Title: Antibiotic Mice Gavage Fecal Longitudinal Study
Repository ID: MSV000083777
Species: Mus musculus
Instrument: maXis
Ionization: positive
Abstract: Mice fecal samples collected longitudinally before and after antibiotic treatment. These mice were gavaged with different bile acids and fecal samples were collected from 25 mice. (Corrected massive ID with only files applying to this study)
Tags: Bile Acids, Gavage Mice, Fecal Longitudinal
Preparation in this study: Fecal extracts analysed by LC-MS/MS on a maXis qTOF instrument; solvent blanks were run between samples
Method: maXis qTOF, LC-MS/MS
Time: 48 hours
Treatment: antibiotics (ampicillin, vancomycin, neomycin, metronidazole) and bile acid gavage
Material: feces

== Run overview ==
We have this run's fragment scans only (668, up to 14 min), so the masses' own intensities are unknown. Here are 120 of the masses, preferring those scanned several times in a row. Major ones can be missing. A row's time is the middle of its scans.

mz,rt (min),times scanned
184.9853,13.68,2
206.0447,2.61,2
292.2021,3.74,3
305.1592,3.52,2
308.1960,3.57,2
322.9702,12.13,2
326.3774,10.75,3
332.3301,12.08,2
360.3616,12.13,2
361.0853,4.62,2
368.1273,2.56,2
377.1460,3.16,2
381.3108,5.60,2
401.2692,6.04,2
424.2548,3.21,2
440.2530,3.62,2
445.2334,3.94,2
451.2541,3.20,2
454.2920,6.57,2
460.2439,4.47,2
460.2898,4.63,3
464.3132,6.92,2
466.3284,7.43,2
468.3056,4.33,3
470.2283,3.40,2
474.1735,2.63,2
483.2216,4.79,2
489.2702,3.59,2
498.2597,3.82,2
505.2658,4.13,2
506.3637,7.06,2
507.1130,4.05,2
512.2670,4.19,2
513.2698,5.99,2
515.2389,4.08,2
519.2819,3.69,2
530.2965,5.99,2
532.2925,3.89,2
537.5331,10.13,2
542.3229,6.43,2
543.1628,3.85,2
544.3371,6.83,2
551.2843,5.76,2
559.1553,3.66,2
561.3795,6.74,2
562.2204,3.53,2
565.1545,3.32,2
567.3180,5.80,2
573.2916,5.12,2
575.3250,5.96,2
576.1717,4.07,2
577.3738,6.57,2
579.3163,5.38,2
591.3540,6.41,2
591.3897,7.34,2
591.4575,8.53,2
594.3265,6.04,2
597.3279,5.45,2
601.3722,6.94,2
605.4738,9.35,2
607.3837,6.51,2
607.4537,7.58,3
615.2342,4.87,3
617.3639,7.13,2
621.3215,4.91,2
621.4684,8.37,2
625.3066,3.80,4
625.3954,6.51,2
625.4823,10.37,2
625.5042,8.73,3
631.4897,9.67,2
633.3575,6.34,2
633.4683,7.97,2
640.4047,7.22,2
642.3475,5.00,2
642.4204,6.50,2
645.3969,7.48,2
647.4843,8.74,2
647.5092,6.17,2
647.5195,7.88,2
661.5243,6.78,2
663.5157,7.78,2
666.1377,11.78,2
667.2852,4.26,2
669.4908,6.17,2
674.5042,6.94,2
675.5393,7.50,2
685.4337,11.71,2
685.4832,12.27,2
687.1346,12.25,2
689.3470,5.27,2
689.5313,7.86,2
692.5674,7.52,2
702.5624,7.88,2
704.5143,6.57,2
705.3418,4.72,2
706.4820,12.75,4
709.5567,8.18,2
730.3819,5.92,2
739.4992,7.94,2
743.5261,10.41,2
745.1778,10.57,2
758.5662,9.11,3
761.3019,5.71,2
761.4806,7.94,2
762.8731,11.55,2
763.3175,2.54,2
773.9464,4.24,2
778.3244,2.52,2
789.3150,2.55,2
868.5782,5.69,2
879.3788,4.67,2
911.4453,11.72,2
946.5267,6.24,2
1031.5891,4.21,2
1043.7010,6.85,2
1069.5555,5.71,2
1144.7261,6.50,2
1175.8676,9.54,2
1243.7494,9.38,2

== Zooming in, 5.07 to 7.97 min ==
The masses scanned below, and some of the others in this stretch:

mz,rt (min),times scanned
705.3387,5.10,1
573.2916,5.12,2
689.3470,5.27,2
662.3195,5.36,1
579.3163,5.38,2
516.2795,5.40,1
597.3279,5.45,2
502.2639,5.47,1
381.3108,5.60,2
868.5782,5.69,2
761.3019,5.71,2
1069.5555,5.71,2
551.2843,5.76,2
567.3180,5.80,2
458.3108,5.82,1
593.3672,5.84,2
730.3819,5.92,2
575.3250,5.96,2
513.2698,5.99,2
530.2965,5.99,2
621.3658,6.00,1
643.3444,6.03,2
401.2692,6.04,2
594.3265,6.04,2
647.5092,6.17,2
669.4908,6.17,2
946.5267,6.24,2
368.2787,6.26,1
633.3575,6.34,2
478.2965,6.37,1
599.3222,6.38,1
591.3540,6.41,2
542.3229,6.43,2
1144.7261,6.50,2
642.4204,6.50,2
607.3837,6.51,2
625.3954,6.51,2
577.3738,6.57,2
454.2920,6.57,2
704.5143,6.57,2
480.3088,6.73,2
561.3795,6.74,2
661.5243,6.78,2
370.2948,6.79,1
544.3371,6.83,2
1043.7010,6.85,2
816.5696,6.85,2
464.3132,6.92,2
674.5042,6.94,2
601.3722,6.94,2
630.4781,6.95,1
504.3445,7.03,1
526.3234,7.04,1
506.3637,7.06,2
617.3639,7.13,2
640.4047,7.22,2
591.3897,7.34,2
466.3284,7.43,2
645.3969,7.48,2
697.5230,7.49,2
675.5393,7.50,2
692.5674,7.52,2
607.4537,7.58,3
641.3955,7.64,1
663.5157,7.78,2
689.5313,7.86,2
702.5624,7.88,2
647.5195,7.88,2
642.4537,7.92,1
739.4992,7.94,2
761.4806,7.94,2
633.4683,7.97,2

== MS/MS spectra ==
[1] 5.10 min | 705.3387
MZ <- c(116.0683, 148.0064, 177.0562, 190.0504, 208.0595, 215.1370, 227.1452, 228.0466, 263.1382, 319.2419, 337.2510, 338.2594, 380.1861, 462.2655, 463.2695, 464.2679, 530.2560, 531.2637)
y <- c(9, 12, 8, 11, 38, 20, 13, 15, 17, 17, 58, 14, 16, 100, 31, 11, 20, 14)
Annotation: Level 4: C38H43F3N6O4 | [M+H]+.
Fragment ions: 177.0562 = C8H6FN4+; 190.0504 = C7H9FNO4+; 208.0595 = C10H10NO4+

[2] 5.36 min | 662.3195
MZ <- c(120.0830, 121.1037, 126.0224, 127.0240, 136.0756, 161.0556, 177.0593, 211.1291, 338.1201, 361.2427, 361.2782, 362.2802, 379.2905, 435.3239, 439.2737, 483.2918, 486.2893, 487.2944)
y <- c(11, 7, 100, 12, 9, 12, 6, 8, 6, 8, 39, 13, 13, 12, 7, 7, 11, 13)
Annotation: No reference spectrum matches. No confident formula. By mass alone: 136.0756 C8H10NO+.

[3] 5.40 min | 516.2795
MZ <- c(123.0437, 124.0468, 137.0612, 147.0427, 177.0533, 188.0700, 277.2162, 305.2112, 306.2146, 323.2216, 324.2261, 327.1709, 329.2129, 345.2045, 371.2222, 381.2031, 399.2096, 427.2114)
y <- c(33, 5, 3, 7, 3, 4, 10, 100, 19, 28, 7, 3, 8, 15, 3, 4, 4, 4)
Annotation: C25H42NO10+; most likely C25H38O10 as [M+NH4]+. No structure assigned. Confidence 0.93.
Fragment ions: 123.0437 = C7H7O2+; 147.0427 = C9H7O2+; 188.0700 = C11H10NO2+; 277.2162 = C18H29O2+; 305.2112 = C19H29O3+; 323.2216 = C19H31O4+

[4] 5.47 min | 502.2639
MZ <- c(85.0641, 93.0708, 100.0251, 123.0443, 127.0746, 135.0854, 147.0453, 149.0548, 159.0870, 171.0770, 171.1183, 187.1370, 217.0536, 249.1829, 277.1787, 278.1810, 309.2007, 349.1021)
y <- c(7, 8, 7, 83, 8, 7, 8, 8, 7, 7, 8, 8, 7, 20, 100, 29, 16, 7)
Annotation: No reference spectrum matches. No confident formula. By mass alone: 123.0443 C7H7O2+.

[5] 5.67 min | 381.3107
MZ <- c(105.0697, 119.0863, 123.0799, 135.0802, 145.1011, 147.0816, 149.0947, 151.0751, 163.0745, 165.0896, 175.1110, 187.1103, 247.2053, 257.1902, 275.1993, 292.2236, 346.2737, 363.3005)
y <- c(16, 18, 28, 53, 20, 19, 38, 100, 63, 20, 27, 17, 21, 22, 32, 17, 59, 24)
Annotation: Best ion formula, uncertain: C22H41N2O3+. Confidence 0.55.
Fragment ions: 105.0697 = C8H9+; 123.0799 = C8H11O+; 135.0802 = C9H11O+; 145.1011 = C11H13+; 149.0947 = C10H13O+; 151.0751 = C9H11O2+; 163.0745 = C10H11O2+; 165.0896 = C10H13O2+; 175.1110 = C12H15O+; 187.1103 = C13H15O+; 247.2053 = C17H27O+; 346.2737 = C22H36NO2+ loss of H2O + NH3; 363.3005 = C22H39N2O2+ loss of H2O

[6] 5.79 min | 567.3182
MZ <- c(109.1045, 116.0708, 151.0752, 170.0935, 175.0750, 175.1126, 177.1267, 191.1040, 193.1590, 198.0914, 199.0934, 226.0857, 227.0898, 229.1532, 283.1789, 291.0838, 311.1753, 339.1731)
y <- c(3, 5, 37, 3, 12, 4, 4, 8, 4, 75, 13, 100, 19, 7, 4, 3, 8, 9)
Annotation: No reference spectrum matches. No confident formula. By mass alone: 151.0752 C9H11O2+, 116.0708 C5H10NO2+.

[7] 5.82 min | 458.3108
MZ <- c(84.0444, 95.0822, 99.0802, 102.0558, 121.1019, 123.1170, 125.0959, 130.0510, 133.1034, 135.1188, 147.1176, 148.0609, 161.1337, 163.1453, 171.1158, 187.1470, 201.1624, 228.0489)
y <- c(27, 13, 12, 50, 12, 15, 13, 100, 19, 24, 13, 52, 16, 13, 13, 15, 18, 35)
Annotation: Ion formula C24H44NO7+; adduct and structure open.

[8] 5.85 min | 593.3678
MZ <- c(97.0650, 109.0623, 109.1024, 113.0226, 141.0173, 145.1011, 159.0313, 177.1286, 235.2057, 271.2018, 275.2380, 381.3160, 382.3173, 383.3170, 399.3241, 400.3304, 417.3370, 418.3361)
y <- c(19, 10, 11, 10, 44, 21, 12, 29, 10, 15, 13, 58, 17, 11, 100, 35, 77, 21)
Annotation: Ion formula C33H53O9+; adduct and structure open. This scan alone may not settle the call.

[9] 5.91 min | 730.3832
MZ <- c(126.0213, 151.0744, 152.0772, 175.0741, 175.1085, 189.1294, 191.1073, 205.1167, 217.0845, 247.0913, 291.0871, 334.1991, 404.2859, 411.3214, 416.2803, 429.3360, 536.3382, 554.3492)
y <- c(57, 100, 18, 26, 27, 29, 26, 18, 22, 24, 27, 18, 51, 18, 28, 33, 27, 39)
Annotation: Best ion formula, uncertain: C36H60NO12S+. Confidence 0.72.
Structure candidates for C36H59NO12S [M+H]+, most likely first: 0.17 Cc1c(OC2OC(C(=O)O)C(O)C(O)C2O)cc2c(c1C)OC(C)(CCCC(C)CCCC(C)CCCC(C)C(=O)NCCS(=O)(=O)O)CC2 (in silico); 0.83 not listed
Fragment ions: 126.0213 = C2H8NO3S+; 151.0744 = C9H11O2+; 175.0741 = C11H11O2+; 189.1294 = C10H21OS+; 217.0845 = C13H13O3+; 291.0871 = C18H13NO3+•; 334.1991 = C19H28NO4+; 416.2803 = C22H42NO4S+; 536.3382 = C30H50NO5S+; 554.3492 = C30H52NO6S+

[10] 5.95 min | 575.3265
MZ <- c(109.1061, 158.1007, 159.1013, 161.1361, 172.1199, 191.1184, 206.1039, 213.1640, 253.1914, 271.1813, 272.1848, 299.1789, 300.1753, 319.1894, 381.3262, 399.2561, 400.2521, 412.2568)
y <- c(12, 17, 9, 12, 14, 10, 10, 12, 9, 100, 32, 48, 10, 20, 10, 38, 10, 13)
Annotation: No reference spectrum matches. No confident formula. By mass alone: 159.1013 C8H15O3+.

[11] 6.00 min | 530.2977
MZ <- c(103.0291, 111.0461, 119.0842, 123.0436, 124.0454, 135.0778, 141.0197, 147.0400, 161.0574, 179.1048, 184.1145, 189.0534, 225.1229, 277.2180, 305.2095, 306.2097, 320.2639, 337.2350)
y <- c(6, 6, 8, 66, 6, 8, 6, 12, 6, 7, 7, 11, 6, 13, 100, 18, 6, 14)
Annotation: Best ion formula, uncertain: C26H44NO10+. This scan alone may not settle the call. Confidence 0.73.
Structure candidates for C26H40O10 [M+NH4]+, most likely first: 0.09 Adenostemmoside G, CC1(C(=O)OC2OC(CO)C(O)C(O)C2O)CCCC2(C)C1CCC13CC4CC(OC4(CO)C1O)C23; 0.03 CC1(C(=O)OC2OC(CO)C(O)C(O)C2O)CCCC2(C)C1CCC13CC4CC(OC4(C)C1O)C23O; 0.88 not listed
Fragment ions: 119.0842 = C9H11+; 123.0436 = C7H7O2+; 189.0534 = C11H9O3+; 305.2095 = C19H29O3+; 337.2350 = C20H33O4+

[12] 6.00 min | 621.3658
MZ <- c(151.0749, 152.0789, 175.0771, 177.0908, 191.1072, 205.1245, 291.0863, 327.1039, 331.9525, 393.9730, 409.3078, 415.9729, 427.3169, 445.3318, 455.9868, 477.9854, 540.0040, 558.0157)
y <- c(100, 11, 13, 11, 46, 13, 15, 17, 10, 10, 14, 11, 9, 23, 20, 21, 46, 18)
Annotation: C34H53O10+; most likely C34H52O10 as [M+H]+. No structure assigned.

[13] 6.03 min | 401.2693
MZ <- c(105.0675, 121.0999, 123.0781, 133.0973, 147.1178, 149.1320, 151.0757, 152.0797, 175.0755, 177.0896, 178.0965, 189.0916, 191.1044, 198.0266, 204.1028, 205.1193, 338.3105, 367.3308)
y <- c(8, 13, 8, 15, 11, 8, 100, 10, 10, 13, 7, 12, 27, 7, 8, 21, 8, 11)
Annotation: Best ion formula, uncertain: C25H37O4+. Confidence 0.56.
Structure candidates for C25H36O4 [M+H]+, most likely first: 0.23 11'-carboxy-gamma-tocotrienol, CC(=CCCC1(C)CCc2cc(O)c(C)c(C)c2O1)CCC=C(C)CCC(=O)O; 0.77 not listed
Fragment ions: 121.0999 = C9H13+; 149.1320 = C11H17+; 151.0757 = C9H11O2+; 175.0755 = C11H11O2+; 177.0896 = C11H13O2+

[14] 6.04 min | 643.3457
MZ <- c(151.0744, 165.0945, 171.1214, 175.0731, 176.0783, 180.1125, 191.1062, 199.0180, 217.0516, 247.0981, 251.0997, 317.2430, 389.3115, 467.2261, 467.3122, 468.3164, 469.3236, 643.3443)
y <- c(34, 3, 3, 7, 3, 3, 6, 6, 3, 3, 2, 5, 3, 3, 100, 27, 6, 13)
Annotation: C34H52NaO10+; most likely C34H52O10 as [M+Na]+. No structure assigned. Confidence 0.82.
Fragment ions: 151.0744 = C9H11O2+; 175.0731 = C9H12NaO2+; 191.1062 = C12H15O2+; 317.2430 = C19H34NaO2+; 467.3122 = C28H44NaO4+; 643.3443 = precursor

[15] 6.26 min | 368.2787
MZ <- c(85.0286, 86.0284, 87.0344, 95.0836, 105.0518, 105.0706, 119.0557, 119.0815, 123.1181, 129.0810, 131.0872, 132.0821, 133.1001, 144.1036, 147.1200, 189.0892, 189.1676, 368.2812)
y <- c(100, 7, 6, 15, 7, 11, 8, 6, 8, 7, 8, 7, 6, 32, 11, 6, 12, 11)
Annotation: Ion formula C21H38NO4+; adduct and structure open. Confidence 0.98. Class: Fatty Acyls.
Fragment ions: 85.0286 = C4H5O2+; 133.1001 = C10H13+; 368.2812 = precursor

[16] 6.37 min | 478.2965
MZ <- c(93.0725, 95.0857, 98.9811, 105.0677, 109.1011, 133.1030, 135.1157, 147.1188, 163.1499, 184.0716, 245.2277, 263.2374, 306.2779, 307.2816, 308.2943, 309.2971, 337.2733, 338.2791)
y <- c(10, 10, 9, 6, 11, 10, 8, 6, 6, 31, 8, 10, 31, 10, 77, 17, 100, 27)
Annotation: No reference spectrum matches. No confident formula. By mass alone: 135.1157 C10H15+, 109.1011 C8H13+, 95.0857 C7H11+.

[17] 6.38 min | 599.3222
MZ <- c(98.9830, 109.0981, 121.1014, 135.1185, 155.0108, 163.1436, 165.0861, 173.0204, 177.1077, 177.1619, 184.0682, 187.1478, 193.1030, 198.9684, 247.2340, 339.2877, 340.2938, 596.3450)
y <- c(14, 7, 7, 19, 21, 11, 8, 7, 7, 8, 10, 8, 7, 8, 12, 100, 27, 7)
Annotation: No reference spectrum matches. No confident formula. By mass alone: 163.1436 C7H19N2O2+, 121.1014 C9H13+.

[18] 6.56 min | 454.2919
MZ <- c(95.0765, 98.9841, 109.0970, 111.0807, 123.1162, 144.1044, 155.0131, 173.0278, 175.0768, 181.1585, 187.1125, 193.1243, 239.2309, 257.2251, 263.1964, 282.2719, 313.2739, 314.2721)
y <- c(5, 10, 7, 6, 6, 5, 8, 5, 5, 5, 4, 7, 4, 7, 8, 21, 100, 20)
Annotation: Level 3: LPE 16:0 | C21H44NO7P | [M+H]+.
Fragment ions: 98.9841 = H4O4P+; 111.0807 = C7H11O+; 123.1162 = C9H15+; 181.1585 = C12H21O+; 257.2251 = C19H29+; 313.2739 = C19H37O3+

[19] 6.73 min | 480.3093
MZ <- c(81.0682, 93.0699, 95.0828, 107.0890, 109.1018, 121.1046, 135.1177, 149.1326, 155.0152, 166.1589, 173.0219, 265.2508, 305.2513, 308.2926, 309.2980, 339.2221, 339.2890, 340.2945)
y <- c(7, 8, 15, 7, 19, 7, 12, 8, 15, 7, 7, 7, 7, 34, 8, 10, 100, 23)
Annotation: Ion formula C23H47NO7P+; adduct and structure open. Confidence 0.99. Class: Glycerophospholipids.
Fragment ions: 93.0699 = C7H9+; 109.1018 = C8H13+; 149.1326 = C11H17+; 166.1589 = C11H20N+; 265.2508 = C18H33O+; 308.2926 = C20H38NO+; 339.2890 = C21H39O3+

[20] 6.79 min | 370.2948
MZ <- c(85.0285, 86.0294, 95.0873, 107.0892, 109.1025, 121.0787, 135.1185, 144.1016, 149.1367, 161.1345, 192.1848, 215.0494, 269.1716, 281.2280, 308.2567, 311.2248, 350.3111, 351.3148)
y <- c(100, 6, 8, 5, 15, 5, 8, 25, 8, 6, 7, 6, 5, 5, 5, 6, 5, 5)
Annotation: Ion formula C21H40NO4+; adduct and structure open. Confidence 1.00.
Fragment ions: 85.0285 = C4H5O2+; 144.1016 = C7H14NO2+; 308.2567 = C19H34NO2+ loss of C2H6O2

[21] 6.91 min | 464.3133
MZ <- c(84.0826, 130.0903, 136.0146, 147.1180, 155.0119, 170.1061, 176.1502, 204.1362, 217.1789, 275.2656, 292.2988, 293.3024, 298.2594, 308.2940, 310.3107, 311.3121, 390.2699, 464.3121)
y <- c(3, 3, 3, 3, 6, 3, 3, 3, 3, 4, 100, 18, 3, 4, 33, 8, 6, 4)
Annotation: C23H47NO6P+; most likely C23H46NO6P as [M+H]+. No structure assigned. Confidence 0.93. Class: Glycerophospholipids.
Structure candidates for C23H46NO6P [M+H]+, most likely first: 0.14 CCCCCC=CCC=CCCCCCCCCNCCOP(=O)(O)OCC(O)CO (in silico); 0.86 not listed
Fragment ions: 292.2988 = C20H38N+; 310.3107 = C20H40NO+; 464.3121 = precursor

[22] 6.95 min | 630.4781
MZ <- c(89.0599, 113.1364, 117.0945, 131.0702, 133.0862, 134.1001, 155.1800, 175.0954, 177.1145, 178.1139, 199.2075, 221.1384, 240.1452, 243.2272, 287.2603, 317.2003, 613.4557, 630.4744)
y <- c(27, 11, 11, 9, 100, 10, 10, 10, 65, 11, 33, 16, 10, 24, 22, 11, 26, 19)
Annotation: Ion formula C31H68NO11+; adduct and structure open. Confidence 0.96. Class: Organooxygen compounds.
Fragment ions: 89.0599 = C4H9O2+; 131.0702 = C6H11O3+; 133.0862 = C6H13O3+; 175.0954 = C8H15O4+; 177.1145 = C11H15NO+•; 221.1384 = C10H21O5+; 287.2603 = C20H33N+•; 630.4744 = precursor

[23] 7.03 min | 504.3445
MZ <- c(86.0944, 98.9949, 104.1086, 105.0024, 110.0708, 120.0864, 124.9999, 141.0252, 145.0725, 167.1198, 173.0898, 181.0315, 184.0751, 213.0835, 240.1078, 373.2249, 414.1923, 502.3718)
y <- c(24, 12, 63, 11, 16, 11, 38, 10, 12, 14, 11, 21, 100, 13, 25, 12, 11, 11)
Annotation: Best ion formula, uncertain: C26H51NO6P+.

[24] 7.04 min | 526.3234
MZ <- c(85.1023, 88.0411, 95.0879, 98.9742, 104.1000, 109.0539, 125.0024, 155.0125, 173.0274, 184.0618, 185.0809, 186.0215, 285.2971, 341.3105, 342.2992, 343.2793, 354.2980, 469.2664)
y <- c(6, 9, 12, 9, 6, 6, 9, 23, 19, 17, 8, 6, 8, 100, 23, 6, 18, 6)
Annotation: Best ion formula, uncertain: C26H50NNaO6P+. This ion alone may not settle the call.

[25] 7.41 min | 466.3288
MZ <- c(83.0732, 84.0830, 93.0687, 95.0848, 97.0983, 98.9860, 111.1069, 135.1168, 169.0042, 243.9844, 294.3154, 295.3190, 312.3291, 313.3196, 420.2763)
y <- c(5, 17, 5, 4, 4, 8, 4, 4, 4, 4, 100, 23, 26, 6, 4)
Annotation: C23H49NO6P+; most likely C23H48NO6P as [M+H]+. No structure assigned. Confidence 0.94. Class: Glycerophospholipids.
Structure candidates for C23H48NO6P [M+H]+, most likely first: 0.09 CCCCCCCCC=CCCCCCCCCNCCOP(=O)(O)OCC(O)CO (in silico); 0.91 not listed
Fragment ions: 93.0687 = C7H9+; 95.0848 = C7H11+; 135.1168 = C10H15+; 169.0042 = C7H6O3P+; 294.3154 = C20H40N+

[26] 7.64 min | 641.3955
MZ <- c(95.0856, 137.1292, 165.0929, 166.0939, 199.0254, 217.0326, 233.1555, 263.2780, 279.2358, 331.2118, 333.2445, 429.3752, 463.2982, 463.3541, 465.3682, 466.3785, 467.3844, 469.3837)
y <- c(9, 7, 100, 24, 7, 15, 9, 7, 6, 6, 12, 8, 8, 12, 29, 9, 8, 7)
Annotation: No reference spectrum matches. No confident formula. By mass alone: 95.0856 C7H11+.

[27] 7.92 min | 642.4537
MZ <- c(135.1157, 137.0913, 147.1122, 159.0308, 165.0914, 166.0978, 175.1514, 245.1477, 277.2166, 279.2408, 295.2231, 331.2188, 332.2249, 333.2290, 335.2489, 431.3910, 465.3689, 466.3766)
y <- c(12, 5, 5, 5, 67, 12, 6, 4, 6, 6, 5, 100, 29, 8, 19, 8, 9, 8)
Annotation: Best ion formula, uncertain: C35H64NO9+. This ion alone may not settle the call.

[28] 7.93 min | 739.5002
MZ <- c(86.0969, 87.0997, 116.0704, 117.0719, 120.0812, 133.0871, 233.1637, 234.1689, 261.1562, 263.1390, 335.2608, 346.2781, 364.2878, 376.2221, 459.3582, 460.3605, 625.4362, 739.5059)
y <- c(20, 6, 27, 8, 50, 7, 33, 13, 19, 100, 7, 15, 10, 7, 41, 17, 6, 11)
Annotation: C42H67N4O7+; most likely C42H66N4O7 as [M+H]+. No structure assigned. Confidence 0.94. Class: Carboxylic acids and derivatives.
Fragment ions: 86.0969 = C5H12N+; 116.0704 = C5H10NO2+; 120.0812 = C8H10N+; 233.1637 = C14H21N2O+; 263.1390 = C14H19N2O3+; 376.2221 = C20H30N3O4+; 625.4362 = C41H57N2O3+; 739.5059 = precursor

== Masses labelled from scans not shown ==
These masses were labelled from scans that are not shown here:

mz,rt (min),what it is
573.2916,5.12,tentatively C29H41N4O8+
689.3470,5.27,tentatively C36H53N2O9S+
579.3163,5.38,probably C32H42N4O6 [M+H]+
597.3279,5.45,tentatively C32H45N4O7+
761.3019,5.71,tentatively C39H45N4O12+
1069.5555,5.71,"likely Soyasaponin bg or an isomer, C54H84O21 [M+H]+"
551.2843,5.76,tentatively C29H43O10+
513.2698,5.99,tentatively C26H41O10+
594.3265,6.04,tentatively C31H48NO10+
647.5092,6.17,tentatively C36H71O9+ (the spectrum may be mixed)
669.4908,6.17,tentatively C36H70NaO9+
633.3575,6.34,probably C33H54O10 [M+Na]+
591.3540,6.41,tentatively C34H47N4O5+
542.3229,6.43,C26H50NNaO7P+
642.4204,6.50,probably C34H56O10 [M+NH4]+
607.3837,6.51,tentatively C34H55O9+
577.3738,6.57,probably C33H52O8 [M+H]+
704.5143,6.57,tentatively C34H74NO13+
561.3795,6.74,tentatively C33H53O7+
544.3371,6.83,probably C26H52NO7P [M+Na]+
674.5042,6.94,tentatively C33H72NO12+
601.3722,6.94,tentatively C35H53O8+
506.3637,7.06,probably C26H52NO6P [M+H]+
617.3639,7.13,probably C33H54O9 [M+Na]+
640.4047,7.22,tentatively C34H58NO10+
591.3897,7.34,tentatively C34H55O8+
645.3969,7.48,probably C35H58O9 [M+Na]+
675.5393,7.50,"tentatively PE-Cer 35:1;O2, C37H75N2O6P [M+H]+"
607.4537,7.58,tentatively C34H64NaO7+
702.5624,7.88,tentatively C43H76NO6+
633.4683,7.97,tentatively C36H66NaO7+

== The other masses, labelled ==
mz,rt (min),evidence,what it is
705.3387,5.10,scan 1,probably C38H43F3N6O4 [M+H]+
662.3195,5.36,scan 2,unknown
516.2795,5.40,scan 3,probably C25H38O10 [M+NH4]+
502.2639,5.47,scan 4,unknown
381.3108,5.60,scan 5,tentatively C22H41N2O3+
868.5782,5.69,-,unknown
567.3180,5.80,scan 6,unknown
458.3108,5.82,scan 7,probably C24H44NO7+
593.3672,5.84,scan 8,probably C33H53O9+
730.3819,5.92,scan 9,tentatively C36H60NO12S+
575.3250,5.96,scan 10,unknown
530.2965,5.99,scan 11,tentatively C26H44NO10+
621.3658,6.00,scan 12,probably C34H52O10 [M+H]+
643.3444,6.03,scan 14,probably C34H52O10 [M+Na]+
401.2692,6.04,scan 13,tentatively C25H37O4+
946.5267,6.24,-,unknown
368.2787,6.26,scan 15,C21H38NO4+
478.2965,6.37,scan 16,unknown
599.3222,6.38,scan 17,unknown
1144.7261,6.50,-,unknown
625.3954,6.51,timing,probably [M+H]+ of the molecule that gives 642.4204 (C34H56O10)
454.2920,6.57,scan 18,"LPE 16:0, C21H44NO7P [M+H]+"
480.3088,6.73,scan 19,C23H47NO7P+
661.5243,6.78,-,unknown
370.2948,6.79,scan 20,C21H40NO4+
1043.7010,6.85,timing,probably [2M+H]+ of the molecule that gives 544.3371 (C26H52NO7P)
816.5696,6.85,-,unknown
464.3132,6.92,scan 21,probably C23H46NO6P [M+H]+
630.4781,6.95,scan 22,C31H68NO11+
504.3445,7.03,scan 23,tentatively C26H51NO6P+
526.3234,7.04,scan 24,tentatively C26H50NNaO6P+
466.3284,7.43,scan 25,probably C23H48NO6P [M+H]+
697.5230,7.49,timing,probably [M+Na]+ of the molecule that gives 675.5393 (tentatively PE-Cer 35:1;O2)
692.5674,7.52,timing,probably [M+NH4]+ of the molecule that gives 675.5393 (tentatively PE-Cer 35:1;O2)
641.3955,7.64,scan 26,unknown
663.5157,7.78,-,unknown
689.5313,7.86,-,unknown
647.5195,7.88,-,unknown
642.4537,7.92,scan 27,tentatively C35H64NO9+
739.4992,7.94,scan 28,probably C42H66N4O7 [M+H]+
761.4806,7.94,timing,probably [M+Na]+ of the molecule that gives 739.4992 (C42H66N4O7)

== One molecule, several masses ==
- At 6.50 min, 2 masses probably come from one molecule, C34H56O10: 642.4204 [M+NH4]+ and 625.3954 [M+H]+.
- At 6.83 min, 2 masses probably come from one molecule, C26H52NO7P: 544.3371 [M+Na]+ and 1043.7010 [2M+H]+.
- At 7.50 min, 3 masses probably come from one molecule, tentatively PE-Cer 35:1;O2 (C37H75N2O6P): 675.5393 [M+H]+, 697.5230 [M+Na]+ and 692.5674 [M+NH4]+.
- At 7.94 min, 2 masses probably come from one molecule, C42H66N4O7: 739.4992 [M+H]+ and 761.4806 [M+Na]+.